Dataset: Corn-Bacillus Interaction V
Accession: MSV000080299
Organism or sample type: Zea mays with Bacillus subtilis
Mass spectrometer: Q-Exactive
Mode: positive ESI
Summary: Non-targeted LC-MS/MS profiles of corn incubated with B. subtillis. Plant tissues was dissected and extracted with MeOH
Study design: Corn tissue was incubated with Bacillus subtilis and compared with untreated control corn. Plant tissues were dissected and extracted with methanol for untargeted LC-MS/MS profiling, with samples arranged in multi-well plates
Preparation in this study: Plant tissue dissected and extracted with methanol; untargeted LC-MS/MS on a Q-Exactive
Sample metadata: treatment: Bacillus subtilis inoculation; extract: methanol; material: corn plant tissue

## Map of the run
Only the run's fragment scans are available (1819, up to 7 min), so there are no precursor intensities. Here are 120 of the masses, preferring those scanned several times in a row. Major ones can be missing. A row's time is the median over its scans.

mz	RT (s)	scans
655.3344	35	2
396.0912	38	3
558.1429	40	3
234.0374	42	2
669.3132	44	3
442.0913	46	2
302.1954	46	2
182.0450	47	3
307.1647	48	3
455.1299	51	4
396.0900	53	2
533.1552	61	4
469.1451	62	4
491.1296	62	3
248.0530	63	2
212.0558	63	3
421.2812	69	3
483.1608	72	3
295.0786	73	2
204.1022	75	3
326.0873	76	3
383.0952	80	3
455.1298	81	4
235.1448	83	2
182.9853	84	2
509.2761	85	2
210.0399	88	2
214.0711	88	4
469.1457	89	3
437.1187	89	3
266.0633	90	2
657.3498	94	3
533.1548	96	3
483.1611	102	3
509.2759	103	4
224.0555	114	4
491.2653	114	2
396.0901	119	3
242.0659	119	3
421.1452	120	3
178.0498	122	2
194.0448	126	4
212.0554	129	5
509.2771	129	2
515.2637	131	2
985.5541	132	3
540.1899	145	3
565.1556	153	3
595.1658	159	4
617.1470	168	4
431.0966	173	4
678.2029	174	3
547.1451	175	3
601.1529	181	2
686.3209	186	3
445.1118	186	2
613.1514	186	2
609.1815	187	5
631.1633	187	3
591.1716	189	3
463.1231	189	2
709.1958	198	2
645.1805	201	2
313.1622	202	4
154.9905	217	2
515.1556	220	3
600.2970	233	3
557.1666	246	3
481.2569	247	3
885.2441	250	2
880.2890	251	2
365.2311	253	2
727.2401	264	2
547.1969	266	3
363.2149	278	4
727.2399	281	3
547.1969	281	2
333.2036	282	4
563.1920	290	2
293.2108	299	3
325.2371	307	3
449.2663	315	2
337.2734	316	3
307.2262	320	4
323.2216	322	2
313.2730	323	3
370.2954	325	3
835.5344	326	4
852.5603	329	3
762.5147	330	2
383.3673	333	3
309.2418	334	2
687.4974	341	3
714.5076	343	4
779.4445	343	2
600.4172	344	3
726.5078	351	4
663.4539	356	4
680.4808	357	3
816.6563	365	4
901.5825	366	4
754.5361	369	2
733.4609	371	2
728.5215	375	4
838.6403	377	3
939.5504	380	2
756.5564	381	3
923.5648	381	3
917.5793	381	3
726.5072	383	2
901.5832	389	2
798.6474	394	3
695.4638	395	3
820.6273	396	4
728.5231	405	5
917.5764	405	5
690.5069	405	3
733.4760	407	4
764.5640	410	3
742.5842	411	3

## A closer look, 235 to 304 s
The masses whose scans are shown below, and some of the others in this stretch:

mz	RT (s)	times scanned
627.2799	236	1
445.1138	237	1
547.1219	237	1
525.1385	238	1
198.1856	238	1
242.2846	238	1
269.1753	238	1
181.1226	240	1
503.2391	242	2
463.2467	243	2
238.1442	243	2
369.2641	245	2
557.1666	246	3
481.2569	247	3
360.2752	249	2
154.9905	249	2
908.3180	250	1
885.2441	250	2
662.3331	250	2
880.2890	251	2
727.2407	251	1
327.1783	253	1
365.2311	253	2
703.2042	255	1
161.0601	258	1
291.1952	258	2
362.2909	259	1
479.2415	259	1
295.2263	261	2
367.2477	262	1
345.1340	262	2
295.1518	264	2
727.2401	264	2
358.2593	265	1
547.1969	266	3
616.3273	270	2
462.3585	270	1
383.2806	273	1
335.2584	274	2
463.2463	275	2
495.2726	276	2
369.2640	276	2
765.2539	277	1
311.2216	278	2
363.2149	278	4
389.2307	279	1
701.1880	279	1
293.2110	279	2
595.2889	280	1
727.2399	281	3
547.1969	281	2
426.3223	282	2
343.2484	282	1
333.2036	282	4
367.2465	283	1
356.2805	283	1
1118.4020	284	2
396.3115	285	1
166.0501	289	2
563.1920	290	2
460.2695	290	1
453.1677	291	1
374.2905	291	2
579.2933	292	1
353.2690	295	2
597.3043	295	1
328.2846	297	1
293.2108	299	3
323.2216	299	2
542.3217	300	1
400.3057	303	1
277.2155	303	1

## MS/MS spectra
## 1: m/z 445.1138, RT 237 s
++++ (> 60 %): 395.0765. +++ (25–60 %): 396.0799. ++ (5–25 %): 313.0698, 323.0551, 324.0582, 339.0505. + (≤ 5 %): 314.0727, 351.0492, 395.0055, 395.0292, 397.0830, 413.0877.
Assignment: Ion formula probably C22H21O10+.
Peak assignments: 413.0877: C21H17O9+ loss of CH4O; 395.0765: C21H15O8+; 339.0505: C18H11O7+ loss of C4H10O3; 323.0551: C18H11O6+ loss of C4H10O4; 313.0698: C17H13O6+ loss of C5H8O4

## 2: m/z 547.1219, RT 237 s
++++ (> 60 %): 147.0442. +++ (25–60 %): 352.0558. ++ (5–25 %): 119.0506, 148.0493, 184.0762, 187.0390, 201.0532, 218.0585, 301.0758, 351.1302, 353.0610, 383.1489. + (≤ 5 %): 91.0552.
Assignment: Ion C27H24NaO11+, likely [M+Na]+ of C27H24O11; structure open.
Peak assignments: 218.0585: C12H10O4+•; 201.0532: C10H10NaO3+; 187.0390: C11H7O3+; 147.0442: C9H7O2+

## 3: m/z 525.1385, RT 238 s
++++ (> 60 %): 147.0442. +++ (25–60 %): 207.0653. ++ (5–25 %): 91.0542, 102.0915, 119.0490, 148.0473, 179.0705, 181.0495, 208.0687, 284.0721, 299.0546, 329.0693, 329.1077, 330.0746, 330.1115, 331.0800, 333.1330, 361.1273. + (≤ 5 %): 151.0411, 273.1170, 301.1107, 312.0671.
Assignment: Elutes with scan 2, and the two masses fit one molecule, C27H24O11, as [M+Na]+ there and [M+H]+ here. The ion is then C27H25O11+.
Chance of each structure for C27H24O11 [M+H]+: COc1cc(C(=O)C(CO)Oc2c(OC)cc(-c3cc(=O)c4c(O)cc(O)cc4o3)cc2OC)ccc1O (in silico) 0.15; none of these 0.85
Peak assignments: 361.1273: C19H21O7+ loss of C8H4O4; 331.0800: C17H15O7+ loss of C10H10O4; 299.0546: C16H11O6+; 207.0653: C11H11O4+; 181.0495: C9H9O4+; 179.0705: C10H11O3+; 147.0442: C9H7O2+; 119.0490: C8H7O+; 91.0542: C7H7+

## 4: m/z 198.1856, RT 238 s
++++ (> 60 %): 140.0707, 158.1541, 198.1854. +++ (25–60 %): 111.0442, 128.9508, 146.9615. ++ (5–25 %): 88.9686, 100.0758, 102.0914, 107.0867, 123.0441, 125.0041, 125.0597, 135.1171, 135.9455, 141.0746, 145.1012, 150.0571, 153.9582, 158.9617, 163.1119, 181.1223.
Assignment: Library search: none. No formula scored well. Low-mass fragments fit 158.1541 C9H20NO+.

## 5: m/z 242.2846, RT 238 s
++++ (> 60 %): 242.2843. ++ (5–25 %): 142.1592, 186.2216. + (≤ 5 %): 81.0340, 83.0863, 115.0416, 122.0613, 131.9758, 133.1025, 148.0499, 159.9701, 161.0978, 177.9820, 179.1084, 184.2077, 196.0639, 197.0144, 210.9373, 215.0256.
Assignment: [M]+ of C16H36N, probably Tetrabutylammonium, CCCC[N+](CCCC)(CCCC)CCCC.
Chance of each structure for C16H36N [M]+: Tetrabutylammonium, CCCC[N+](CCCC)(CCCC)CCCC 0.90; none of these 0.10
Peak assignments: 242.2843: C16H36N+ (precursor); 186.2216: C12H28N+ loss of C4H8; 142.1592: C9H20N+ loss of C7H16; 83.0863: C6H11+

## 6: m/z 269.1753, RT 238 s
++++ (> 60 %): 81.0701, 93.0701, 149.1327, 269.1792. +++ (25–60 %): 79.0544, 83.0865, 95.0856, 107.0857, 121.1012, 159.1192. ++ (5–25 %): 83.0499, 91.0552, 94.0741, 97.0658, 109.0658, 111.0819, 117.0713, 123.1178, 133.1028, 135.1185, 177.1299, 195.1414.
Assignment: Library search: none. Tentative formulas, best first: C15H25O4+ 0.61. Top candidate: [M+H]+ of C15H24O4. If C15H25O4+: fragment formulas: 149.1327 C11H17+, 123.1178 C9H15+, 121.1012 C9H13+, 107.0857 C8H11+, 97.0658 C6H9O+, 95.0856 C7H11+, 93.0701 C7H9+, 91.0552 C7H7+, 83.0865 C6H11+, 83.0499 C5H7O+, 81.0701 C6H9+, 79.0544 C6H7+.

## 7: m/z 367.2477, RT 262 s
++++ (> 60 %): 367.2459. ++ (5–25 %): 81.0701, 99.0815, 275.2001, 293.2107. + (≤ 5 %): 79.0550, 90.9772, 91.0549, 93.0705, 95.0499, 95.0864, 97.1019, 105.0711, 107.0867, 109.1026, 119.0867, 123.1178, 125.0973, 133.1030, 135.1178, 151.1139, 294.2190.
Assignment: Ion formula C21H35O5+; adduct and structure open.
Peak assignments: 367.2459: C21H35O5+ (precursor); 294.2190: C18H30O3+•; 293.2107: C18H29O3+ loss of C3H6O2; 275.2001: C18H27O2+ loss of C3H8O3; 135.1178: C10H15+; 123.1178: C9H15+; 97.1019: C7H13+; 95.0864: C7H11+; 95.0499: C6H7O+; 93.0705: C7H9+; 91.0549: C7H7+; 81.0701: C6H9+; 79.0550: C6H7+

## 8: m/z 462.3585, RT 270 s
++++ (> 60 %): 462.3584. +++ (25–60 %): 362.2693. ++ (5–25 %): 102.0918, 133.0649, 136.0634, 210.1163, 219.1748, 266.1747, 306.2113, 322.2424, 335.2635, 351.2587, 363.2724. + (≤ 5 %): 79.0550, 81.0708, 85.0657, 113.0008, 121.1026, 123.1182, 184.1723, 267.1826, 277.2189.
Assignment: Ion C28H48NO4+, likely [M+H]+ of C28H47NO4; structure open.
Chance of each structure for C28H47NO4 [M+H]+: CC(C)(C)c1cc(CCC(=O)OCCN2C(C)(C)CC(O)CC2(C)C)cc(C(C)(C)C)c1O (in silico) 0.18; CC(C)(C)c1cc(CCC(=O)OC2CC(C)(C)N(CCO)C(C)(C)C2)cc(C(C)(C)C)c1O 0.06; CCCCc1cc(CCC(=O)OCCN2C(C)(C)CC(O)CC2(C)C)cc(CCCC)c1O 0.05; none of these 0.71
Peak assignments: 462.3584: C28H48NO4+ (precursor); 362.2693: C22H36NO3+ loss of C6H12O; 266.1747: C15H24NO3+ loss of C13H24O; 219.1748: C15H23O+; 133.0649: C9H9O+; 102.0918: C5H12NO+; 85.0657: C5H9O+; 81.0708: C6H9+; 79.0550: C6H7+

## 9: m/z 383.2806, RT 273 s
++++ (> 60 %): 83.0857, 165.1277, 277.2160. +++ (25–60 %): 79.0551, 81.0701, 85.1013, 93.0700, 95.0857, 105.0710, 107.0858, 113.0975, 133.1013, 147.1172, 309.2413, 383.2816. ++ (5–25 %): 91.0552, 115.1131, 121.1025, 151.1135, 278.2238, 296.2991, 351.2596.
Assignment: Ion formula C22H39O5+; adduct and structure open.
Peak assignments: 383.2816: C22H39O5+ (precursor); 309.2413: C19H33O3+ loss of C3H6O2; 278.2238: C18H30O2+•; 277.2160: C18H29O2+ loss of C4H10O3; 165.1277: C11H17O+; 147.1172: C11H15+; 133.1013: C10H13+; 107.0858: C8H11+; 95.0857: C7H11+; 93.0700: C7H9+; 91.0552: C7H7+; 85.1013: C6H13+; 83.0857: C6H11+; 81.0701: C6H9+; 79.0551: C6H7+

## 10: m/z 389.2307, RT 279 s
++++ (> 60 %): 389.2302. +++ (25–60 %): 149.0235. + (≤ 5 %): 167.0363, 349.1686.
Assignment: Ion formula probably C21H34NaO5+. Another ion of the same compound would help confirm this.
Peak assignments: 389.2302: C21H34NaO5+ (precursor); 149.0235: C8H5O3+

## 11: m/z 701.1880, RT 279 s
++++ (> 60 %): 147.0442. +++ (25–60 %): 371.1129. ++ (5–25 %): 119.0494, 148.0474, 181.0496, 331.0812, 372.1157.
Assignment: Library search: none. Tentative formulas, best first: C25H37N2O21+ 0.09.

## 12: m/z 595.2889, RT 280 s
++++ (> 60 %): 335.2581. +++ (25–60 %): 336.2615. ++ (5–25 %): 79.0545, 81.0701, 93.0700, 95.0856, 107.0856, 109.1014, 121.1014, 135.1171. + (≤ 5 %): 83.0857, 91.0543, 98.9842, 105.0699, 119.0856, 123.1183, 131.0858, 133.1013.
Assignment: Probably LPI 18:3, C27H47O12P, as [M+H]+.
Peak assignments: 335.2581: C21H35O3+; 135.1171: C10H15+; 121.1014: C9H13+; 109.1014: C8H13+; 107.0856: C8H11+; 95.0856: C7H11+; 93.0700: C7H9+; 91.0543: C7H7+; 81.0701: C6H9+; 79.0545: C6H7+

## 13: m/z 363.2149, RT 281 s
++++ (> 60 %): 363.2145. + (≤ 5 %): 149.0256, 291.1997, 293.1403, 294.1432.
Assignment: Ion formula probably C19H32NaO5+. This scan alone may not settle the call.

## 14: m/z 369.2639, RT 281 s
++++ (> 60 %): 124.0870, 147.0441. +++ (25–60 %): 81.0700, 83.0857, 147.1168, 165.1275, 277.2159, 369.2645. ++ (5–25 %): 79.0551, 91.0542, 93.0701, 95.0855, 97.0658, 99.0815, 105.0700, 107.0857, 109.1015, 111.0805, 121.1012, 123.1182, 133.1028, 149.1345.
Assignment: Ion formula probably C21H37O5+. Another ion of the same compound would help confirm this.
Peak assignments: 369.2645: C21H37O5+ (precursor); 277.2159: C18H29O2+ loss of C3H8O3; 165.1275: C11H17O+; 147.1168: C11H15+; 147.0441: C9H7O2+; 121.1012: C9H13+; 111.0805: C7H11O+; 109.1015: C8H13+; 107.0857: C8H11+; 105.0700: C8H9+; 97.0658: C6H9O+; 95.0855: C7H11+; 93.0701: C7H9+; 91.0542: C7H7+; 83.0857: C6H11+; 81.0700: C6H9+; 79.0551: C6H7+

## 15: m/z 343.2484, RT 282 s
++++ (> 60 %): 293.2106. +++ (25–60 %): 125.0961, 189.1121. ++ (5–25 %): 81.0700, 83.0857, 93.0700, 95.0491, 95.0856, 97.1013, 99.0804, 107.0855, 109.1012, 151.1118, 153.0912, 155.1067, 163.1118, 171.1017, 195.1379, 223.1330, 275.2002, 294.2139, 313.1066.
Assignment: A weak lead: FA 18:2;O3 methyl ester, C19H34O5, [M+H]+.
Peak assignments: 293.2106: C18H29O3+; 275.2002: C18H27O2+; 195.1379: C12H19O2+ loss of C7H16O3; 189.1121: C9H17O4+ loss of C10H18O; 171.1017: C9H15O3+ loss of C10H20O2; 163.1118: C11H15O+; 155.1067: C9H15O2+ loss of C10H20O3; 153.0912: C9H13O2+ loss of C10H22O3; 151.1118: C10H15O+ loss of C9H20O4; 125.0961: C8H13O+; 109.1012: C8H13+; 107.0855: C8H11+; 99.0804: C6H11O+; 97.1013: C7H13+; 95.0856: C7H11+; 95.0491: C6H7O+; 93.0700: C7H9+; 83.0857: C6H11+; 81.0700: C6H9+

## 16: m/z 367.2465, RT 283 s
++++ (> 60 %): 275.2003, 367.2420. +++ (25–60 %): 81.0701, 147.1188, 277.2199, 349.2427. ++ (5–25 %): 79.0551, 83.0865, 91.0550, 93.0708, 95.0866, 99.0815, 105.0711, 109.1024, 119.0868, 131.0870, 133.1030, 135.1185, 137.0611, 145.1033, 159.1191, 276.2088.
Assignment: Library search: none. No formula scored well. Low-mass fragments fit 93.0708 C7H9+, 91.0550 C7H7+, 83.0865 C6H11+, 81.0701 C6H9+, 79.0551 C6H7+. Possible markers: 91.0550 (benzyl or tropylium).

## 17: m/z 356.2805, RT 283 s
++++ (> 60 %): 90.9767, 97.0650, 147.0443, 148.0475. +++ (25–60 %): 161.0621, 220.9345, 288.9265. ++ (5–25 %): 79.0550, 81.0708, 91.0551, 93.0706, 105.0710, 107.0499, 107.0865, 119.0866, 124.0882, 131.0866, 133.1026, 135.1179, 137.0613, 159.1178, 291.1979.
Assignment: Ion formula probably C20H38NO4+.

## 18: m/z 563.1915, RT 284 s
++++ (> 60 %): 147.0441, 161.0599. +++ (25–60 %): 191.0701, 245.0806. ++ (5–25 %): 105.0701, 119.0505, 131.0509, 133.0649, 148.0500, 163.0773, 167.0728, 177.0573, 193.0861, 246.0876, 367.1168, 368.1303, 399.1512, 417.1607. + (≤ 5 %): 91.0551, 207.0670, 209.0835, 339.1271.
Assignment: Ion formula probably C31H31O10+. This scan alone may not settle the call.
Chance of each structure for C31H30O10 [M+H]+: COC(=O)C=Cc1cc(OC)c2c(c1)C(COC(=O)C=Cc1ccc(O)cc1)C(c1cc(OC)c(O)c(OC)c1)O2 (in silico) 0.06; COc1cc(C=C(C=O)C(=Cc2cc(OC)c(O)c(OC)c2)COC(=O)C=Cc2ccc(O)cc2)cc(OC)c1O (in silico) 0.05; none of these 0.89
Peak assignments: 367.1168: C21H19O6+ loss of C10H12O4; 245.0806: C14H13O4+; 193.0861: C11H13O3+; 191.0701: C11H11O3+; 161.0599: C10H9O2+; 147.0441: C9H7O2+; 133.0649: C9H9O+; 105.0701: C8H9+; 91.0551: C7H7+

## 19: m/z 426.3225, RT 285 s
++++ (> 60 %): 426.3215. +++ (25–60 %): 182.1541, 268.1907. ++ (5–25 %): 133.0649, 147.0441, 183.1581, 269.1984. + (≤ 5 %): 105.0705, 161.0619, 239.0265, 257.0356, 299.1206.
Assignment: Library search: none. Tentative formulas, best first: C24H44NO5+ 0.67. If C24H44NO5+: fragment formulas: 268.1907 C15H26NO3+, 182.1541 C11H20NO+, 147.0441 C9H7O2+, 133.0649 C9H9O+.

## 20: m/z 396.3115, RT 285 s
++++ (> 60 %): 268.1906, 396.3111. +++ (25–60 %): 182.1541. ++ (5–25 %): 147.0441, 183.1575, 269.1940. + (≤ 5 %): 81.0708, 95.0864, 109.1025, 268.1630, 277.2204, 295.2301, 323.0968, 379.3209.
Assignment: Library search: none. Tentative formulas, best first: C23H42NO4+ 0.82. If C23H42NO4+: fragment formulas: 268.1906 C15H26NO3+, 182.1541 C11H20NO+, 147.0441 C9H7O2+, 95.0864 C7H11+.

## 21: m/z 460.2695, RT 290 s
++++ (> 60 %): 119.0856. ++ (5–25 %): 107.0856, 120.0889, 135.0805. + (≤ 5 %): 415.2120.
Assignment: Ion C26H38NO6+, likely [M+NH4]+ of C26H34O6; structure open. This scan alone may not settle the call.
Peak assignments: 415.2120: C24H31O6+ loss of C2H7N; 135.0805: C9H11O+; 119.0856: C9H11+; 107.0856: C8H11+

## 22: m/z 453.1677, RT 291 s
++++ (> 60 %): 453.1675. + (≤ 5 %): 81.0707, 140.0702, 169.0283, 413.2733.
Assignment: Ion formula probably C24H30KO6+. This scan alone may not settle the call.

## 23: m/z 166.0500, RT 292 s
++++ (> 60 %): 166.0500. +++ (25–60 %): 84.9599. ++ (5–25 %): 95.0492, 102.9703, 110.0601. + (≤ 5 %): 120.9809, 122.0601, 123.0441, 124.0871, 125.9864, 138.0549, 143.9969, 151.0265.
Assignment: Likely calcium adduct ion: CaC2H12N3O3+.

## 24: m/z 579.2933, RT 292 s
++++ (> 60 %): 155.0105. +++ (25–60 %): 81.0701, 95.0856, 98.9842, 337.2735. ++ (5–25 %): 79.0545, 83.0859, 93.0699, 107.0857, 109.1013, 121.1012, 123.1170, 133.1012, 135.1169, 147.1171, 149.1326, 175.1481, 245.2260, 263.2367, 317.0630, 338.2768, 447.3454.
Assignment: Ion formula probably C27H48O11P+. Class: Glycerophospholipids.
Peak assignments: 337.2735: C21H37O3+; 317.0630: C9H18O10P+; 263.2367: C18H31O+; 245.2260: C18H29+; 175.1481: C13H19+; 155.0105: C3H8O5P+; 149.1326: C11H17+; 147.1171: C11H15+; 135.1169: C10H15+; 133.1012: C10H13+; 123.1170: C9H15+; 121.1012: C9H13+; 109.1013: C8H13+; 107.0857: C8H11+; 98.9842: H4O4P+; 95.0856: C7H11+; 93.0699: C7H9+; 83.0859: C6H11+; 81.0701: C6H9+; 79.0545: C6H7+

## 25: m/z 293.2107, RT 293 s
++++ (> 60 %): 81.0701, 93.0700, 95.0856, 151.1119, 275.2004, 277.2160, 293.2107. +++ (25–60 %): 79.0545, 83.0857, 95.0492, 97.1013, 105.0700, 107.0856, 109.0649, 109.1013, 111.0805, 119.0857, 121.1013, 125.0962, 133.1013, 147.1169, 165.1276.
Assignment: Ion formula C18H29O3+; adduct and structure open. May be an in-source fragment.
Peak assignments: 293.2107: C18H29O3+ (precursor); 275.2004: C18H27O2+ loss of H2O; 165.1276: C11H17O+ loss of C7H12O2; 151.1119: C10H15O+ loss of C8H14O2; 147.1169: C11H15+ loss of C7H14O3; 133.1013: C10H13+ loss of C8H16O3; 125.0962: C8H13O+ loss of C10H16O2; 121.1013: C9H13+ loss of C9H16O3; 119.0857: C9H11+ loss of C9H18O3; 111.0805: C7H11O+ loss of C11H18O2; 109.1013: C8H13+ loss of C10H16O3; 109.0649: C7H9O+ loss of C11H20O2; 107.0856: C8H11+ loss of C10H18O3; 105.0700: C8H9+ loss of C10H20O3; 97.1013: C7H13+ loss of C11H16O3; 95.0856: C7H11+ loss of C11H18O3; 95.0492: C6H7O+ loss of C12H22O2; 93.0700: C7H9+; 83.0857: C6H11+; 81.0701: C6H9+; 79.0545: C6H7+

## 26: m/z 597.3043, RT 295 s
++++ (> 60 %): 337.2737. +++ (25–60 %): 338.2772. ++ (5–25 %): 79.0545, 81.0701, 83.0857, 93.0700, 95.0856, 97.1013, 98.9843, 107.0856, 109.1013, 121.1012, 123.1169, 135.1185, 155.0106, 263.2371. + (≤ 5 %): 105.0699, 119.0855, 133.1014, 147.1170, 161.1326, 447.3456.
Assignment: A weak lead: LPI 18:2, C27H49O12P, [M+H]+.
Peak assignments: 337.2737: C21H37O3+; 263.2371: C18H31O+; 155.0106: C3H8O5P+; 133.1014: C10H13+; 123.1169: C9H15+; 121.1012: C9H13+; 119.0855: C9H11+; 109.1013: C8H13+; 107.0856: C8H11+; 98.9843: H4O4P+; 97.1013: C7H13+; 95.0856: C7H11+; 93.0700: C7H9+; 83.0857: C6H11+; 81.0701: C6H9+; 79.0545: C6H7+

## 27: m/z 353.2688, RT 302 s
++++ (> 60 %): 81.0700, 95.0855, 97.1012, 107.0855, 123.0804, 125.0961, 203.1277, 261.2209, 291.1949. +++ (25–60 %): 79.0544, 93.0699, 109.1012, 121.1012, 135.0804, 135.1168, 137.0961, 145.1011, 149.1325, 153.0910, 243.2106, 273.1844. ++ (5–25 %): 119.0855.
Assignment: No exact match. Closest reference: FA 18:2;O ([M+H]+ 297.2424), shifted by +56.0262 (+C3H4O). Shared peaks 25, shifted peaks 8. Ion C21H37O4+, neutral C21H36O4. The scaffold is a hypothesis.
Peak assignments: 261.2209: C18H29O+ loss of C3H8O3; 243.2106: C18H27+; 153.0910: C9H13O2+; 149.1325: C11H17+; 145.1011: C11H13+; 137.0961: C9H13O+; 135.1168: C10H15+; 135.0804: C9H11O+; 125.0961: C8H13O+; 123.0804: C8H11O+; 121.1012: C9H13+; 119.0855: C9H11+; 109.1012: C8H13+; 107.0855: C8H11+; 97.1012: C7H13+; 95.0855: C7H11+; 93.0699: C7H9+; 81.0700: C6H9+; 79.0544: C6H7+

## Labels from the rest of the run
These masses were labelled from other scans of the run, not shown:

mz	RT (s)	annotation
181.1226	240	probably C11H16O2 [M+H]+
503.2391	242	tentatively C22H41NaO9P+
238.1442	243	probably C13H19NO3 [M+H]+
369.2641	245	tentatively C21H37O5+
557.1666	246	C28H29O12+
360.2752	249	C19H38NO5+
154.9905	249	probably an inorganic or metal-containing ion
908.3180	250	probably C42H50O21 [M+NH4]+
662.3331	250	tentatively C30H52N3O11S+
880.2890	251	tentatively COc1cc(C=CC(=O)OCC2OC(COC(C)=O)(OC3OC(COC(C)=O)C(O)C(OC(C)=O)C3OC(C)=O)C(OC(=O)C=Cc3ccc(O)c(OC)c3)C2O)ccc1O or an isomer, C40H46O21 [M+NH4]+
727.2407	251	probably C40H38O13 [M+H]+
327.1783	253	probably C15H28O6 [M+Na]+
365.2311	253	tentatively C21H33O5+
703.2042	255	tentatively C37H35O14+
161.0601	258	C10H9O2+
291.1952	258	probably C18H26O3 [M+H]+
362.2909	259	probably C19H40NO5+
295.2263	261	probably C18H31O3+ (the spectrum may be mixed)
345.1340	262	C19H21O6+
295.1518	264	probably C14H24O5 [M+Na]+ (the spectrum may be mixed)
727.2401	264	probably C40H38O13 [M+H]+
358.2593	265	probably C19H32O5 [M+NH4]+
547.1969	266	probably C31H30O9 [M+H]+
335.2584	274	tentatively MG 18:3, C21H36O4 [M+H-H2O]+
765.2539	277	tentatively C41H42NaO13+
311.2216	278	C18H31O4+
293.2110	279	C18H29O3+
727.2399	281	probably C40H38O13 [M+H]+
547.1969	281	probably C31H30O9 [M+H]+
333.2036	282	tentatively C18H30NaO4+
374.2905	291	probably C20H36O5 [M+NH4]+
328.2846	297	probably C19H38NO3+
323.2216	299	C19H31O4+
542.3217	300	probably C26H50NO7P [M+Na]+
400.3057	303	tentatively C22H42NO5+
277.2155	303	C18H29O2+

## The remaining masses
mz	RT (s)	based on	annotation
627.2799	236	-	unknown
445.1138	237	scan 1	tentatively C22H21O10+
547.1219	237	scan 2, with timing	probably [M+Na]+ of the molecule that gives 525.1385 (C27H24O11)
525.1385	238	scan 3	probably C27H24O11 [M+H]+
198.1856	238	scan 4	unknown
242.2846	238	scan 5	likely Tetrabutylammonium, C16H36N [M]+, usually a lab contaminant
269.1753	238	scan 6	unknown
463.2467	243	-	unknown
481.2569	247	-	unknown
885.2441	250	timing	probably [M+Na]+ of the molecule that gives 880.2890 (C40H46O21)
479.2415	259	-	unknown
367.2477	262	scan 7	C21H35O5+
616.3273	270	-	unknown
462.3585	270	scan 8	probably C28H47NO4 [M+H]+
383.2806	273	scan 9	C22H39O5+
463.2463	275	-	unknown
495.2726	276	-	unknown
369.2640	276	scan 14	tentatively C21H37O5+
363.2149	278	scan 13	tentatively C19H32NaO5+
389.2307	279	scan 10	tentatively C21H34NaO5+
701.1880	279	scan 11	unknown
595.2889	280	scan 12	likely LPI 18:3, C27H47O12P [M+H]+
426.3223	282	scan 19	unknown
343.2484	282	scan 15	tentatively FA 18:2;O3 methyl ester, C19H34O5 [M+H]+
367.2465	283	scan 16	unknown
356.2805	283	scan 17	tentatively C20H38NO4+
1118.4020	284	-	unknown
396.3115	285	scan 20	unknown
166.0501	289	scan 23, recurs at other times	probably a calcium adduct ion (perhaps background, or a peak's tail)
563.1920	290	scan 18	tentatively C31H31O10+
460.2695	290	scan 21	probably C26H34O6 [M+NH4]+
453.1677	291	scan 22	tentatively C24H30KO6+
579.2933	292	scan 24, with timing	probably [M+H-H2O]+ of the molecule that gives 597.3043 (tentatively LPI 18:2)
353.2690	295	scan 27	probably C21H36O4 [M+H]+
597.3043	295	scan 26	tentatively LPI 18:2, C27H49O12P [M+H]+
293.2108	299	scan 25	C18H29O3+

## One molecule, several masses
- At 238 s, 2 masses probably come from one molecule, C27H24O11: 525.1385 [M+H]+ and 547.1219 [M+Na]+.
- At 251 s, 2 masses probably come from one molecule, tentatively COc1cc(C=CC(=O)OCC2OC(COC(C)=O)(OC3OC(COC(C)=O)C(O)C(OC(C)=O)C3OC(C)=O)C(OC(=O)C=Cc3ccc(O)c(OC)c3)C2O)ccc1O or an isomer (C40H46O21): 880.2890 [M+NH4]+ and 885.2441 [M+Na]+.
- At 295 s, 2 masses probably come from one molecule, tentatively LPI 18:2 (C27H49O12P): 597.3043 [M+H]+ and 579.2933 [M+H-H2O]+.